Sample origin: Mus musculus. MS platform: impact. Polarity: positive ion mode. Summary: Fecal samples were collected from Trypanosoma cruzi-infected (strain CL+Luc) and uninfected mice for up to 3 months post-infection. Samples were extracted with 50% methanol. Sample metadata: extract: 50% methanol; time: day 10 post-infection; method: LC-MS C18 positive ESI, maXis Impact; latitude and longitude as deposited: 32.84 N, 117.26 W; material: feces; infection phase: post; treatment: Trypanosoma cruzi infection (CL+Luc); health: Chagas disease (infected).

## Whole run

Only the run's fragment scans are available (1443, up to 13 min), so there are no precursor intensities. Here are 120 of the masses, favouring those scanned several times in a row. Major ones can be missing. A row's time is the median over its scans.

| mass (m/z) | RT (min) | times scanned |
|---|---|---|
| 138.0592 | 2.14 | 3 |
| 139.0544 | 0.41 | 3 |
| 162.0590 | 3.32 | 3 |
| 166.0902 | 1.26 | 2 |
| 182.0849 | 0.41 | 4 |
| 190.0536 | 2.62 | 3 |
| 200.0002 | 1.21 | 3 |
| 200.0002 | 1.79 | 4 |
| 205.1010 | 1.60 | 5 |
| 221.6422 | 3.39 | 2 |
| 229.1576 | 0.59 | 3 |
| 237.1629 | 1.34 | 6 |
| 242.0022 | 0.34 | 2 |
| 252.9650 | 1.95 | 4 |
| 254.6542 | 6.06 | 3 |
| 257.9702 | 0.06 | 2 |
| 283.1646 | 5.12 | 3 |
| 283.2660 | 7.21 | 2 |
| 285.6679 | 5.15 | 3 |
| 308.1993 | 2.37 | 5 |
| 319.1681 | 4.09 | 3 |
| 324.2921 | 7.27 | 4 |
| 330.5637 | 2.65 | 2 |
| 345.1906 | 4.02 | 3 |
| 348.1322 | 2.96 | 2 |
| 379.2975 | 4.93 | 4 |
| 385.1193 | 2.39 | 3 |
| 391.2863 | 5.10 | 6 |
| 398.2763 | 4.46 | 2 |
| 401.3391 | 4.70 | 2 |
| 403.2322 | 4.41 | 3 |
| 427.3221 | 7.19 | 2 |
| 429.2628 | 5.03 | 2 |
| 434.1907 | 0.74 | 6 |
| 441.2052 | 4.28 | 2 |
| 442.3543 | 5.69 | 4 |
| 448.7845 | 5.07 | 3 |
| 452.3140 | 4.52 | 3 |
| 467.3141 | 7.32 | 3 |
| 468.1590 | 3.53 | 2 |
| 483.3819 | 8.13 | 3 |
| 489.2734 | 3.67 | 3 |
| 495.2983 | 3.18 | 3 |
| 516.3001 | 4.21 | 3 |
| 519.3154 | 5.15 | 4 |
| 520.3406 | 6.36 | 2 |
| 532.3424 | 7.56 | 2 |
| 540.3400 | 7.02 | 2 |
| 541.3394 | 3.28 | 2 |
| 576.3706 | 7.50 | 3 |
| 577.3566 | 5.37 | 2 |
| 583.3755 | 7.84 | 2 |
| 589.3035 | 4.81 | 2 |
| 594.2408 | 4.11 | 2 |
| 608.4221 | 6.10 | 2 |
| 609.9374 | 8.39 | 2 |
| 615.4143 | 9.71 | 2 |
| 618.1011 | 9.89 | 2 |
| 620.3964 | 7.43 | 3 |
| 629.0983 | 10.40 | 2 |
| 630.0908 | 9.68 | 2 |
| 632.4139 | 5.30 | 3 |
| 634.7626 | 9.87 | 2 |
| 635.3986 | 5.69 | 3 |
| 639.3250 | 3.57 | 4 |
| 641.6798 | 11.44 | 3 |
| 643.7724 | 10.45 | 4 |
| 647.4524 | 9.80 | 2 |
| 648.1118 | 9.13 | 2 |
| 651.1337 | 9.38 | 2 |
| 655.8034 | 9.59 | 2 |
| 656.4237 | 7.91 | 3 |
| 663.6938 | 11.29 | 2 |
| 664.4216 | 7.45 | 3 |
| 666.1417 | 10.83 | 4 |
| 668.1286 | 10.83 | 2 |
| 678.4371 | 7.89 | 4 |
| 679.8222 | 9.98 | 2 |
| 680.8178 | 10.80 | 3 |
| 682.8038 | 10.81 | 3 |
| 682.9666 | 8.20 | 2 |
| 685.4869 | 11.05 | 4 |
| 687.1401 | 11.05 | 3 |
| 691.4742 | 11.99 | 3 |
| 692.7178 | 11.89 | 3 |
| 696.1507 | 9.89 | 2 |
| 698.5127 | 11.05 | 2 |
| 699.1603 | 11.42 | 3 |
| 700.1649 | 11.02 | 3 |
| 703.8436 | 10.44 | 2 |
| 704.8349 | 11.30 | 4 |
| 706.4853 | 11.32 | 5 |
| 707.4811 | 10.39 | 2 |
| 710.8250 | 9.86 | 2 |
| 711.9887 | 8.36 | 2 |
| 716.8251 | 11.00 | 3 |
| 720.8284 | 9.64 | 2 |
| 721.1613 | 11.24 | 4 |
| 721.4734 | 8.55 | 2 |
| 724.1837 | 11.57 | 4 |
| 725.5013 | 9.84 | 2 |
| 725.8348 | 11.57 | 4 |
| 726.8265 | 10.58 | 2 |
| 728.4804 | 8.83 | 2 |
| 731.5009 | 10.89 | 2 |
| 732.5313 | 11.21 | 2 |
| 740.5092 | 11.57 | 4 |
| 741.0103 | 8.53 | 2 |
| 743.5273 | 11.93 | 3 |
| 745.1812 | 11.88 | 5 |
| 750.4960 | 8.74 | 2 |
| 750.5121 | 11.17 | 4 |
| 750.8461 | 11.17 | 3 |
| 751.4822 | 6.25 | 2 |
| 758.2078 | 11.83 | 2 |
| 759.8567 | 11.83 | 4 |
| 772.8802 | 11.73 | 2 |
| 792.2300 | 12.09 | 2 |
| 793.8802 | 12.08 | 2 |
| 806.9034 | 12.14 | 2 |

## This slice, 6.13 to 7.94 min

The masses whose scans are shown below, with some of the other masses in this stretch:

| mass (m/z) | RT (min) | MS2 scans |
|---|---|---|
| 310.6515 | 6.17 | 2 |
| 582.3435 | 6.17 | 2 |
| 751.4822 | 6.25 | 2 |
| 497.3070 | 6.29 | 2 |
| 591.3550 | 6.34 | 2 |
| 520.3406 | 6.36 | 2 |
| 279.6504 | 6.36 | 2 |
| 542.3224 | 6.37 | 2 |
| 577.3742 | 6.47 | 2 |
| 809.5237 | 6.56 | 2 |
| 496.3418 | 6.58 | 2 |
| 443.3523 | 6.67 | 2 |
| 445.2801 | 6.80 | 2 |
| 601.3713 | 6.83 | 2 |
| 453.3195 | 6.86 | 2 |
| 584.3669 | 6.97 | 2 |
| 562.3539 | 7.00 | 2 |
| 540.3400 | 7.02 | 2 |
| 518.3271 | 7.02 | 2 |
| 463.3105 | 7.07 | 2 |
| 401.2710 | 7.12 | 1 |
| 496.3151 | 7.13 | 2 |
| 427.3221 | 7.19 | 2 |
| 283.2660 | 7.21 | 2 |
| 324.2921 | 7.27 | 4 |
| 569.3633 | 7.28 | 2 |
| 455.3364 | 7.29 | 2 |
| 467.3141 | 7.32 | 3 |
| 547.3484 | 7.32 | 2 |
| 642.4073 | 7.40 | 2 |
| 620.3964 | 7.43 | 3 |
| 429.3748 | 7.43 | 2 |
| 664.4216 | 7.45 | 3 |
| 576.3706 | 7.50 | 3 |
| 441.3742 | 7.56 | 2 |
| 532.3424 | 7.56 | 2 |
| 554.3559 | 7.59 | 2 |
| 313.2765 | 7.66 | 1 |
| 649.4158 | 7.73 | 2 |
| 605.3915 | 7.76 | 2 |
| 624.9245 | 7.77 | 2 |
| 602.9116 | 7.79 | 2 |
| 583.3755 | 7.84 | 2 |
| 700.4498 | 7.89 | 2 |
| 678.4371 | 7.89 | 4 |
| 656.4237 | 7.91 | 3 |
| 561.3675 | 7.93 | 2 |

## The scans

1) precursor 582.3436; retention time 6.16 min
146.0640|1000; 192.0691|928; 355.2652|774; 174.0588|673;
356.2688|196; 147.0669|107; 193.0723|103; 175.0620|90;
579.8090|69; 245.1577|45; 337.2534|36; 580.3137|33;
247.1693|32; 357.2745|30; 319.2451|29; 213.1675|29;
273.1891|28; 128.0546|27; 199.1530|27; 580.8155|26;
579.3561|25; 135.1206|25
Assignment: Tentative composition C34H48NO7+. A better scan would help confirm this. Much of the strong signal is not assigned to this ion.

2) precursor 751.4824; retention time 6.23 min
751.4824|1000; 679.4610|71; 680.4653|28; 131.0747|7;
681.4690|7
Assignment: Tentative composition C36H72NaO14+. Another ion of the same compound would help confirm this. Estimated probability 0.68.

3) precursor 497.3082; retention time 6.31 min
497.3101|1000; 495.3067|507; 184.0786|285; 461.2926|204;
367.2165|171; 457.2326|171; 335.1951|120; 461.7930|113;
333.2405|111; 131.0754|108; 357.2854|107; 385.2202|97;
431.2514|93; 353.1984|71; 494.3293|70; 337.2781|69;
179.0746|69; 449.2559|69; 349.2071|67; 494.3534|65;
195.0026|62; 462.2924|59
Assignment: Formula: undetermined. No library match.

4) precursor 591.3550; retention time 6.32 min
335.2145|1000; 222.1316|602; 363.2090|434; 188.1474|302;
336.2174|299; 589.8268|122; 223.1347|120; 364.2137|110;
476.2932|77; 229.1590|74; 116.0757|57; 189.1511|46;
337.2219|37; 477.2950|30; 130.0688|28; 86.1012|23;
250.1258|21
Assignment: Tentative composition C34H47N4O5+. Estimated probability 0.63.
Peaks:
476.2932 C29H38N3O3+
335.2145 C22H27N2O+
229.1590 C16H21O+
222.1316 C16H16N+

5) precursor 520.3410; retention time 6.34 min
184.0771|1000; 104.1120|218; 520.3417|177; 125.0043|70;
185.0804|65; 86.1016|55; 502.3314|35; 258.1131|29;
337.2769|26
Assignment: Ion C26H51NO7P+, likely [M+H]+ of C26H50NO7P; structure open. Estimated probability 0.98. Class: Glycerophospholipids.
Peaks:
520.3417 C26H51NO7P+ (precursor)
184.0771 C12H10NO+

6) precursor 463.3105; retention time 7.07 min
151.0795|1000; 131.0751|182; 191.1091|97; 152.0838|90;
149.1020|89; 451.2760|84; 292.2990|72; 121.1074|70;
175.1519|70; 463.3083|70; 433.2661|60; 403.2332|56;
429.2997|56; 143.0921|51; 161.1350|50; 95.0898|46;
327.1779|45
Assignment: Tentative composition C27H43O6+. This spectrum alone may not be enough to confirm it. Much of the strong signal is not assigned to this ion.

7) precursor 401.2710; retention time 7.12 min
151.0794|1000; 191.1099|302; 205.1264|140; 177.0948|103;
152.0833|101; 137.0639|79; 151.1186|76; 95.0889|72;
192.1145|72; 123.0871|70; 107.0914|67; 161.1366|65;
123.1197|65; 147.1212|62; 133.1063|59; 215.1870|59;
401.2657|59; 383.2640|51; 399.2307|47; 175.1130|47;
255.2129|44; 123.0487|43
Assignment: Tentative composition C25H37O4+. Much of the strong signal is not assigned to this ion.

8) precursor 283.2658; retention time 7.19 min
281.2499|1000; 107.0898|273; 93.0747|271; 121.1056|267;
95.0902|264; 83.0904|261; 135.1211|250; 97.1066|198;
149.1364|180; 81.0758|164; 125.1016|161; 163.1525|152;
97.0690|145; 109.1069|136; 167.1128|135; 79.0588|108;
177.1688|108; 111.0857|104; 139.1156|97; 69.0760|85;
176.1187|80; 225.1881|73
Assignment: Tentative composition C18H35O2+. Much of the strong signal is not assigned to this ion.

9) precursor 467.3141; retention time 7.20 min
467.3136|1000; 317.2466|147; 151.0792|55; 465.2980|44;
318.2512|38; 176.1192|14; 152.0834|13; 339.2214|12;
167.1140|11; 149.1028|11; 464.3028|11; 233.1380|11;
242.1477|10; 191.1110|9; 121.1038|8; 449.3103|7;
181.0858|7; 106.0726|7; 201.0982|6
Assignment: Tentative composition C28H44NaO4+. A better scan would help confirm this. Estimated probability 0.77.
Peaks:
467.3136 C28H44NaO4+ (precursor)
449.3103 C28H42NaO3+ (H2O lost)
121.1038 C9H13+

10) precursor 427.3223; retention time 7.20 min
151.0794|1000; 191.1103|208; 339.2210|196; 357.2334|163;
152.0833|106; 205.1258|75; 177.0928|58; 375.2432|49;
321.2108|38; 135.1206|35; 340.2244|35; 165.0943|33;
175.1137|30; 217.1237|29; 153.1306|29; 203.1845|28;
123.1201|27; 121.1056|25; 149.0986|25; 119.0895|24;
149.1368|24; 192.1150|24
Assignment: Ion C28H43O3+, likely [M+H]+ of C28H42O3; structure open. Much of the strong signal is not assigned to this ion.

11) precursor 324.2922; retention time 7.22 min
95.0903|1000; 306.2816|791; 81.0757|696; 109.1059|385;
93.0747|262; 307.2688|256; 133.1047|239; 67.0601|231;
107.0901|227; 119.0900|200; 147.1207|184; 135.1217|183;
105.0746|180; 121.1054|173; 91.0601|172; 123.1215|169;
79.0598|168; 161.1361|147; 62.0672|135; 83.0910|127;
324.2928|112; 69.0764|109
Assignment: Ion formula C20H38NO2+; adduct and structure open. A better scan would help confirm this. Much of the strong signal is not assigned to this ion.

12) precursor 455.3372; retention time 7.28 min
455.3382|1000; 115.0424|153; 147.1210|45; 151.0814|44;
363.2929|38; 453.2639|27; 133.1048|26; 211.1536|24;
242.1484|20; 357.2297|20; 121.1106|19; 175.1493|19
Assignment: Tentative composition C24H48NaO6+. A better scan would help confirm this.

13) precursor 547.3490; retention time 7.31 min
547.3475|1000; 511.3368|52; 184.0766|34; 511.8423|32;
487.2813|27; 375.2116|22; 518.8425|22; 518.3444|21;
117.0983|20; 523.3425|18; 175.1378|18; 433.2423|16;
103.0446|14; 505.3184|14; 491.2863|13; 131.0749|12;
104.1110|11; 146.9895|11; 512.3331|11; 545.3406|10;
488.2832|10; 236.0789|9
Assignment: Neutral losses: C4H8 to 491.2863. Formula: undetermined. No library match.

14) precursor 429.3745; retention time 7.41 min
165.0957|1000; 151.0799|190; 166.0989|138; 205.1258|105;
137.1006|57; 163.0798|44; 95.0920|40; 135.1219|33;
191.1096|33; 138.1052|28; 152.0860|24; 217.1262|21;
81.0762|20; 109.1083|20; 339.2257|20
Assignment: Tentative composition C29H49O2+. A better scan would help confirm this. Much of the strong signal is not assigned to this ion.

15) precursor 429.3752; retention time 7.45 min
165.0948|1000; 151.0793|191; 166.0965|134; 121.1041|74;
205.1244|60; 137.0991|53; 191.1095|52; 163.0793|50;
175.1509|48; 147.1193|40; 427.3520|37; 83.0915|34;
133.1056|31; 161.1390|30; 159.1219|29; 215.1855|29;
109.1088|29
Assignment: Tentative composition C29H49O2+. A better scan would help confirm this. Much of the strong signal is not assigned to this ion.

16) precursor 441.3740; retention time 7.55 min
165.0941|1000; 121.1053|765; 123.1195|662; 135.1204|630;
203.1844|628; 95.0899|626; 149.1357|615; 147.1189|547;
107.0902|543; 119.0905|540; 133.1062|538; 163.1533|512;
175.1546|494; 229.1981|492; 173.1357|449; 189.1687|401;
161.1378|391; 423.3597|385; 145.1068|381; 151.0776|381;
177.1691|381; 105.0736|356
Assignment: Tentative composition C30H49O2+. Much of the strong signal is not assigned to this ion.

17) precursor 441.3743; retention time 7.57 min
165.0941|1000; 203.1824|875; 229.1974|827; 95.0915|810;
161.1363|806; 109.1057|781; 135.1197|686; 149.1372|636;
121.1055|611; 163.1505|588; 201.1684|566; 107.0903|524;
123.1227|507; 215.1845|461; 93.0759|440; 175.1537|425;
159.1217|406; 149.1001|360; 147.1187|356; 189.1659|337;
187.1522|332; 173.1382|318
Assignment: Ion formula C30H49O2+; adduct and structure open. A better scan would help confirm this. Much of the strong signal is not assigned to this ion.

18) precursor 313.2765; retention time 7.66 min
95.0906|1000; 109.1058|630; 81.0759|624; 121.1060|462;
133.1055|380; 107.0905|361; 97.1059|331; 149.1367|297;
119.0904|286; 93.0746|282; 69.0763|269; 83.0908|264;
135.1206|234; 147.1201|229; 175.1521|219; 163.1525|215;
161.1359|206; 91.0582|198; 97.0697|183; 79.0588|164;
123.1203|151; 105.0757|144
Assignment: Tentative composition C19H37O3+. A better scan would help confirm this. Much of the strong signal is not assigned to this ion.

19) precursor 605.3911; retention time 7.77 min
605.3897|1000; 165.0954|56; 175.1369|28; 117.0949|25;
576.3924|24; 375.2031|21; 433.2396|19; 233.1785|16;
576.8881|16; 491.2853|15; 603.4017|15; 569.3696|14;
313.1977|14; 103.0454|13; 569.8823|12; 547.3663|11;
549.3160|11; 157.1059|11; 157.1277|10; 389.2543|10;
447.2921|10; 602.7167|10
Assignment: Neutral losses: 2 H2O to 569.3696. Formula: undetermined. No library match.

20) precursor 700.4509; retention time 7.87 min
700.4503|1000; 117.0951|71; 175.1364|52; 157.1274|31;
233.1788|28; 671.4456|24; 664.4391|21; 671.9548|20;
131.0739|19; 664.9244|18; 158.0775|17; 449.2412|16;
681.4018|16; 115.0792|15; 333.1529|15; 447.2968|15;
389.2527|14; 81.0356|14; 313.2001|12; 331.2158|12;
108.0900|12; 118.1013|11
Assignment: Formula: undetermined. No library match.

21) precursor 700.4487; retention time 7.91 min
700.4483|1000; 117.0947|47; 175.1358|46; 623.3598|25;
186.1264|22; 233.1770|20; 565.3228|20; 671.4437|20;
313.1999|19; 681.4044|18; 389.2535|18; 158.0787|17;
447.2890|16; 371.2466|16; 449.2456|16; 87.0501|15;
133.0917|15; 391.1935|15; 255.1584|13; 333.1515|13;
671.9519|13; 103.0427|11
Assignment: Formula: undetermined. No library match.

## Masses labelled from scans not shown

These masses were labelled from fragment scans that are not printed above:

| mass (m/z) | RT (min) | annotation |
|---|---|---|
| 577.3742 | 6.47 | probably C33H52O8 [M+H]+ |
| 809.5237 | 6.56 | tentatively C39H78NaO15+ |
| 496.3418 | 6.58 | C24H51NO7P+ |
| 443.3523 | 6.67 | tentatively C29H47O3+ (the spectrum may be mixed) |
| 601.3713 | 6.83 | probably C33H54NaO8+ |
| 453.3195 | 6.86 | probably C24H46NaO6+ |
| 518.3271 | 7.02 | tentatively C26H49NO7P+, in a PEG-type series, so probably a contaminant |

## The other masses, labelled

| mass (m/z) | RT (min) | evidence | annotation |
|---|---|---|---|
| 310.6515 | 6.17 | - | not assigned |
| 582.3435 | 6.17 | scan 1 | tentatively C34H48NO7+ (the spectrum may be mixed) |
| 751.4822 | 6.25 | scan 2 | tentatively C36H72NaO14+ |
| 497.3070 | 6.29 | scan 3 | not assigned |
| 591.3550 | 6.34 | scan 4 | tentatively C34H47N4O5+ |
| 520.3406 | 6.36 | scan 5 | probably C26H50NO7P [M+H]+ |
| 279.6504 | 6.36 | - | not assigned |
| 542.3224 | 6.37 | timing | probably [M+Na]+ of the molecule that gives 520.3406 (C26H50NO7P) |
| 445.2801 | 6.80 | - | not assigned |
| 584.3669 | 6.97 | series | probably a PEG-type polymer or detergent, in a series 44.026 Da apart in neutral mass |
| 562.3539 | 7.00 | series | probably a PEG-type polymer or detergent, in a series 44.026 Da apart in neutral mass |
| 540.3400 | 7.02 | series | probably a PEG-type polymer or detergent, in a series 44.026 Da apart in neutral mass |
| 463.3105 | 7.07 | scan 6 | tentatively C27H43O6+ (the spectrum may be mixed) |
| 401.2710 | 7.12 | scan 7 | tentatively C25H37O4+ (the spectrum may be mixed) |
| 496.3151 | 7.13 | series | probably a PEG-type polymer or detergent, in a series 44.026 Da apart in neutral mass |
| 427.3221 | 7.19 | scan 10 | probably C28H42O3 [M+H]+ (the spectrum may be mixed) |
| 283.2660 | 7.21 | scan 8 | tentatively C18H35O2+ (the spectrum may be mixed) |
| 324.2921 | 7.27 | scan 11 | probably C20H38NO2+ (the spectrum may be mixed) |
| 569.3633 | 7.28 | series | probably a PEG-type polymer or detergent, in a series 44.026 Da apart in neutral mass |
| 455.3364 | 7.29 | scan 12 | tentatively C24H48NaO6+ |
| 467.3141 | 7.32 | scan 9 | tentatively C28H44NaO4+ |
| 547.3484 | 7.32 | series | probably a PEG-type polymer or detergent, in a series 44.026 Da apart in neutral mass |
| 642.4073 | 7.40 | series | probably a PEG-type polymer or detergent, in a series 44.026 Da apart in neutral mass |
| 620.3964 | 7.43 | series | probably a PEG-type polymer or detergent, in a series 44.026 Da apart in neutral mass |
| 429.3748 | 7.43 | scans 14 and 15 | tentatively C29H49O2+ (the spectrum may be mixed) |
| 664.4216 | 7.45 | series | probably a PEG-type polymer or detergent, in a series 44.026 Da apart in neutral mass |
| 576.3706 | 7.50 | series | probably a PEG-type polymer or detergent, in a series 44.026 Da apart in neutral mass |
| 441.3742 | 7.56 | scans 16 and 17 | tentatively C30H49O2+ (the spectrum may be mixed) |
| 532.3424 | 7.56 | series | probably a PEG-type polymer or detergent, in a series 44.026 Da apart in neutral mass |
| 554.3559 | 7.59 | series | probably a PEG-type polymer or detergent, in a series 44.026 Da apart in neutral mass |
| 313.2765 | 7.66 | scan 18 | tentatively C19H37O3+ (the spectrum may be mixed) |
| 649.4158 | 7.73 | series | probably a PEG-type polymer or detergent, in a series 44.026 Da apart in neutral mass |
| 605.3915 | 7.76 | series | probably a PEG-type polymer or detergent, in a series 44.026 Da apart in neutral mass |
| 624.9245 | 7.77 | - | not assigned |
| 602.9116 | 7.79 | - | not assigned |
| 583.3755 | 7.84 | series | probably a PEG-type polymer or detergent, in a series 44.026 Da apart in neutral mass |
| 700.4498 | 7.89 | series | probably a PEG-type polymer or detergent, in a series 44.026 Da apart in neutral mass |
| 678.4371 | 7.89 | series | probably a PEG-type polymer or detergent, in a series 44.026 Da apart in neutral mass |
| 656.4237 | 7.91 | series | probably a PEG-type polymer or detergent, in a series 44.026 Da apart in neutral mass |
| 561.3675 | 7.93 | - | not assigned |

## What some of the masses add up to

- At 6.36 min, 2 masses probably come from one molecule, C26H50NO7P: 520.3406 [M+H]+ and 542.3224 [M+Na]+.